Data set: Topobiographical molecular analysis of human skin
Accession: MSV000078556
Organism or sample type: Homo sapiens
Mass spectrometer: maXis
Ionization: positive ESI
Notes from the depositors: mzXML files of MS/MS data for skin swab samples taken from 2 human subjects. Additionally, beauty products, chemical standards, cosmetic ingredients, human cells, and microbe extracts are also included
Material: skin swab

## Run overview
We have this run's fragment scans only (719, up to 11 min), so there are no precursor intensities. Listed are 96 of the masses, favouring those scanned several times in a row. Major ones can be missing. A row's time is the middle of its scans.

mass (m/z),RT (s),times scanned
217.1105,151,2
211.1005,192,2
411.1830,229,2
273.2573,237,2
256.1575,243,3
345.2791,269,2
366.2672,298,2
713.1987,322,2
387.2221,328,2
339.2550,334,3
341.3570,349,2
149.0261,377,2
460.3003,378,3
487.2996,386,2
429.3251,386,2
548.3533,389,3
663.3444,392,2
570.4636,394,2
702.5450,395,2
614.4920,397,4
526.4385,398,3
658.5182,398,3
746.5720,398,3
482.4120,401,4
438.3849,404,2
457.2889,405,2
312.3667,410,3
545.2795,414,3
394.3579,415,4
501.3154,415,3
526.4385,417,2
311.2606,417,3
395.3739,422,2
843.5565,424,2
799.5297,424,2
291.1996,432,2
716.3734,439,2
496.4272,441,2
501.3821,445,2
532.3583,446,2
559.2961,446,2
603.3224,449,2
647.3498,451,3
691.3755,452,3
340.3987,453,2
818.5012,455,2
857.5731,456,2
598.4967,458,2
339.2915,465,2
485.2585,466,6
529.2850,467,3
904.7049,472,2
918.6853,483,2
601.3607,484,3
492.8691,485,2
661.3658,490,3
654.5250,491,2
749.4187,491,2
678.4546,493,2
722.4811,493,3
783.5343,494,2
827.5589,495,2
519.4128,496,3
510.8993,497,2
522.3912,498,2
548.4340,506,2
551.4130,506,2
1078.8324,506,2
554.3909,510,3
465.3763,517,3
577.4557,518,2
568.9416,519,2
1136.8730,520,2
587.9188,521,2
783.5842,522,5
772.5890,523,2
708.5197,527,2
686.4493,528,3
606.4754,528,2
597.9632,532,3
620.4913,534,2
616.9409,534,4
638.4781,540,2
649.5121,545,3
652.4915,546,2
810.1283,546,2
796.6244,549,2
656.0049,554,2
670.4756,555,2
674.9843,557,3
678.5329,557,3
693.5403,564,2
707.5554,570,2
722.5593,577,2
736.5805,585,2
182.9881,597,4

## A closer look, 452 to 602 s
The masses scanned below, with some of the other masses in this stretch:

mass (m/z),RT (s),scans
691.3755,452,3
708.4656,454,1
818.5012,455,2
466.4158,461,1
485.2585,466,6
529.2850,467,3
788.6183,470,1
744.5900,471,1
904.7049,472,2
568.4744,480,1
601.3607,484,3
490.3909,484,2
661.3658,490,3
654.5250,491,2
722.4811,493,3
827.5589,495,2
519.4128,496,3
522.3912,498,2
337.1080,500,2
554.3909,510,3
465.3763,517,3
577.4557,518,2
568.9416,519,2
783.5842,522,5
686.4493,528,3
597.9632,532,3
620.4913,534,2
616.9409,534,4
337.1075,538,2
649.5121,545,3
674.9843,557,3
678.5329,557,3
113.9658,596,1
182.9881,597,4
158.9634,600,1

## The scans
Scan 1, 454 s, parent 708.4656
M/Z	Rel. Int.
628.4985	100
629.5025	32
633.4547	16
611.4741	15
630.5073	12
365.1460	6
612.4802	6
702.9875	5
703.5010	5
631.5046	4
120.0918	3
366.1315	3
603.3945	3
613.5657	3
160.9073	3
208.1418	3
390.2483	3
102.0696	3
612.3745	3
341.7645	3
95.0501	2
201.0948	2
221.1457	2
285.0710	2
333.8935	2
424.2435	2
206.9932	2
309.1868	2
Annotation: Tentative composition C34H71KNO11+. Another ion of the same compound would help confirm this.

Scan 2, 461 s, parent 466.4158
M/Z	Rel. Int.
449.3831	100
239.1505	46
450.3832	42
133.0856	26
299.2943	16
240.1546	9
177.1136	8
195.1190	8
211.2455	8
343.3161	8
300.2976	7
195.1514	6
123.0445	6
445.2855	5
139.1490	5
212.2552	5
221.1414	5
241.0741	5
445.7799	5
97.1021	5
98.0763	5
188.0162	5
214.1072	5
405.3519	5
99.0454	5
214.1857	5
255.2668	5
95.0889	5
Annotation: Likely formula C25H52O6 ([M+NH4]+, ion C25H56NO6+).
Chance of each structure for C25H52O6 [M+NH4]+:
- CCCCCCCCCCCCCCCOCCOCCOCCOCCOCCO, p=45%
- CC(C)CCCC(C)CCCC(C)CCOCCOCCOCCOCCOCCO, p=7%
- none of these, p=48%
Peak assignments:
- 97.1021 = C7H13+
- 123.0445 = C7H7O2+
- 139.1490 = C10H19+
- 255.2668 = C17H35O+
- 405.3519 = C23H49O5+ (loss of C2H7NO)
- 449.3831 = C25H53O6+ (loss of NH3)

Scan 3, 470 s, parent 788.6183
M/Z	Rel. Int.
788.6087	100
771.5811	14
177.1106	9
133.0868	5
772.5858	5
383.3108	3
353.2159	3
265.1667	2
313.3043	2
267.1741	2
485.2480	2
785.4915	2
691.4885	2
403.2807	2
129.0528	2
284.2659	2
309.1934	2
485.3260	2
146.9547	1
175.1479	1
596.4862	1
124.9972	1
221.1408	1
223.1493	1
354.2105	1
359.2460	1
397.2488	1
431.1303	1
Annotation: Tentatively the lipid PC 36:1 (C44H86NO8P, [M+H]+). This scan alone may not settle the call.
Peak assignments:
- 129.0528 = C6H9O3+
- 175.1479 = C13H19+
- 223.1493 = C17H19+
- 267.1741 = C19H23O+
- 383.3108 = C23H43O4+
- 403.2807 = C25H39O4+
- 485.3260 = C23H50O8P+
- 771.5811 = C44H84O8P+ (loss of NH3)
- 788.6087 = C44H87NO8P+ precursor

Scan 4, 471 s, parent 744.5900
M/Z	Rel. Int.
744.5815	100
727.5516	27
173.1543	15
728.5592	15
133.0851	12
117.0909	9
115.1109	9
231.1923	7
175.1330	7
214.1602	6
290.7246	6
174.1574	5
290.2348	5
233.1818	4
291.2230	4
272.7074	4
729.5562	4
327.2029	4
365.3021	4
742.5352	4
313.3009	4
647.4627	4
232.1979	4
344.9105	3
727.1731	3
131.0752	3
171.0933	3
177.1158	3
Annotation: Tentative composition C38H82NO12+. This scan alone may not settle the call.
Peak assignments:
- 115.1109 = C7H15O+
- 117.0909 = C6H13O2+
- 133.0851 = C6H13O3+
- 173.1543 = C10H21O2+
- 175.1330 = C9H19O3+
- 214.1602 = C15H20N+
- 231.1923 = C13H27O3+
- 365.3021 = C23H41O3+
- 727.5516 = C38H79O12+ (loss of NH3)
- 744.5815 = C38H82NO12+ precursor

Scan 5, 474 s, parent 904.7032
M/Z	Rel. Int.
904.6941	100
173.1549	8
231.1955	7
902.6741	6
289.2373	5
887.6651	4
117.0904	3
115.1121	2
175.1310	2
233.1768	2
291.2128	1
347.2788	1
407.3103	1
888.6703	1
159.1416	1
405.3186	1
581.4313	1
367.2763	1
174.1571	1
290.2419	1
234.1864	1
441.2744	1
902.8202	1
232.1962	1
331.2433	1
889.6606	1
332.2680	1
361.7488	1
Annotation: Tentative composition C46H98NO15+.
Chance of each structure for C46H94O15 [M+NH4]+:
- CCCCOCC(C)OCC(C)OCC(C)OCC(C)OCC(C)OCC(C)OCC(C)OCC(C)OCC(C)OCC(C)OCC(C)OCC(C)OCC(C)OCC(C)O, p=36%
- CCCCOC(C)COC(C)COC(C)COC(C)COC(C)COC(C)COC(C)COC(C)COC(C)COC(C)COC(C)COC(C)COC(C)COC(C)CO, p=14%
- none of these, p=50%
Peak assignments:
- 115.1121 = C7H15O+
- 117.0904 = C6H13O2+
- 175.1310 = C9H19O3+
- 231.1955 = C13H27O3+
- 234.1864 = C15H24NO+
- 289.2373 = C16H33O4+
- 291.2128 = C15H31O5+
- 347.2788 = C19H39O5+
- 405.3186 = C22H45O6+
- 407.3103 = C25H43O4+
- 441.2744 = C31H37O2+
- 887.6651 = C46H95O15+ (loss of NH3)
- 904.6941 = C46H98NO15+ precursor

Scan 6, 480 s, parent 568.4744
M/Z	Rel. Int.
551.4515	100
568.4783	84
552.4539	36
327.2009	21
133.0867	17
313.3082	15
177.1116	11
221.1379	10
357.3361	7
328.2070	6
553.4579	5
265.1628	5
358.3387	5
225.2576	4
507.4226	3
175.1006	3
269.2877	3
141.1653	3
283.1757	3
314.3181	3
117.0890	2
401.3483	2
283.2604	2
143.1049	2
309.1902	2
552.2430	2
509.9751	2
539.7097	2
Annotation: [M+NH4]+ of C30H62O8; a weak lead is CCCCCCCCCCCCCCCCOCCOCCOCCOCCOCCOCCOCCO or something close to it. Class: Organooxygen compounds.
Peak assignments:
- 265.1628 = C12H25O6+
- 327.2009 = C14H31O8+
- 551.4515 = C30H63O8+ (loss of NH3)
- 568.4783 = C30H66NO8+ precursor

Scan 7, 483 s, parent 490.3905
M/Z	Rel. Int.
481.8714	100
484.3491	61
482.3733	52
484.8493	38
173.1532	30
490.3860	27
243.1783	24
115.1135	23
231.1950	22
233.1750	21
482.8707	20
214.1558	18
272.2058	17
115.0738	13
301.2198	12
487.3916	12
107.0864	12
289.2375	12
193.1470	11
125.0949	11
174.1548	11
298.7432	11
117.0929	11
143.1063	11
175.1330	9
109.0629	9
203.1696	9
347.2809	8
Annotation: Tentative composition C30H52NO4+. This scan alone may not settle the call. Much of the strong signal is not assigned to this ion.

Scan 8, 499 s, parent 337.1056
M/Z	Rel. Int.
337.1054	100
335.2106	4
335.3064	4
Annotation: The ion is C18H18NaO5+. Another ion of the same compound would help confirm this.

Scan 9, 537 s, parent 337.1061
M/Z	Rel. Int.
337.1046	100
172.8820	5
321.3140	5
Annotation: Tentative composition C18H18NaO5+. Another ion of the same compound would help confirm this.

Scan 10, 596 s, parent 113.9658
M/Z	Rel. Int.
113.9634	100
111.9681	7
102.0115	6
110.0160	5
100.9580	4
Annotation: Reads as inorganic or metal-containing ion. This scan alone may not settle the call.

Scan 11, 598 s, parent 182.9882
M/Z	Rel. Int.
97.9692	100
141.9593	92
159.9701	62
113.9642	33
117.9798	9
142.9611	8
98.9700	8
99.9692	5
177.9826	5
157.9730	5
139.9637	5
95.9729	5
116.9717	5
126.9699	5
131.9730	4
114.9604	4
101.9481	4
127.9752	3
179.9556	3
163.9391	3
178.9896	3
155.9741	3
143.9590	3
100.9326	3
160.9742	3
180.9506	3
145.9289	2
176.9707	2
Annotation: Reads as inorganic or metal-containing ion.

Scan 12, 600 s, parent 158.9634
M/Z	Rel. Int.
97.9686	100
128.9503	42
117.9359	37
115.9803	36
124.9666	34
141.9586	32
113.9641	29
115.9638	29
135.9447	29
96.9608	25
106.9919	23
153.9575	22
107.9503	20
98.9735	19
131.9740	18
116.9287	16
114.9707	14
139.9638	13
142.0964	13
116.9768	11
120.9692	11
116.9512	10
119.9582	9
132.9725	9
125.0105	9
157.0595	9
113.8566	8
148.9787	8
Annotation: Reads as salt cluster ion.

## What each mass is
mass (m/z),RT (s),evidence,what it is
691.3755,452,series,"probably a PEG-type polymer or detergent, one of a series with steps of C2H4O"
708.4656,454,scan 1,tentatively C34H71KNO11+
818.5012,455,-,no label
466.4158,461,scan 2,probably C25H52O6 [M+NH4]+
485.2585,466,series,"probably a PEG-type polymer or detergent, one of a series with steps of C2H4O"
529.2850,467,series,"probably a PEG-type polymer or detergent, one of a series with steps of C2H4O"
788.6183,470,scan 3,"tentatively PC 36:1, C44H86NO8P [M+H]+"
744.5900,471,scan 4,tentatively C38H82NO12+
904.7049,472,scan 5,tentatively C46H98NO15+
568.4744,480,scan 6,"tentatively CCCCCCCCCCCCCCCCOCCOCCOCCOCCOCCOCCOCCO or an isomer, C30H62O8 [M+NH4]+, usually a lab contaminant"
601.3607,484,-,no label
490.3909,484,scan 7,tentatively C30H52NO4+ (the spectrum may be mixed)
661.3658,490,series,"probably a PEG-type polymer or detergent, one of a series with steps of C2H4O"
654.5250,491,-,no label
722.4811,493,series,"probably a PEG-type polymer or detergent, one of a series with steps of C2H4O"
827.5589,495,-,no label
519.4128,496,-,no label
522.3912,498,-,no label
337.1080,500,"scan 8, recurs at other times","probably C18H18NaO5+ (perhaps background, or a peak's tail)"
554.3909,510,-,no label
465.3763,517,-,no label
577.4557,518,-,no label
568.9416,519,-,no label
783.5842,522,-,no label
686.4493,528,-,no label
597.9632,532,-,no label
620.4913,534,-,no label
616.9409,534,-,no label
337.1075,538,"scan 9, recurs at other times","tentatively C18H18NaO5+ (perhaps background, or a peak's tail)"
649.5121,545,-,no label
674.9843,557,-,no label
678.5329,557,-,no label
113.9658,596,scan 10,probably an inorganic or metal-containing ion
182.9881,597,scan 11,probably an inorganic or metal-containing ion
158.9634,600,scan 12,probably a salt cluster ion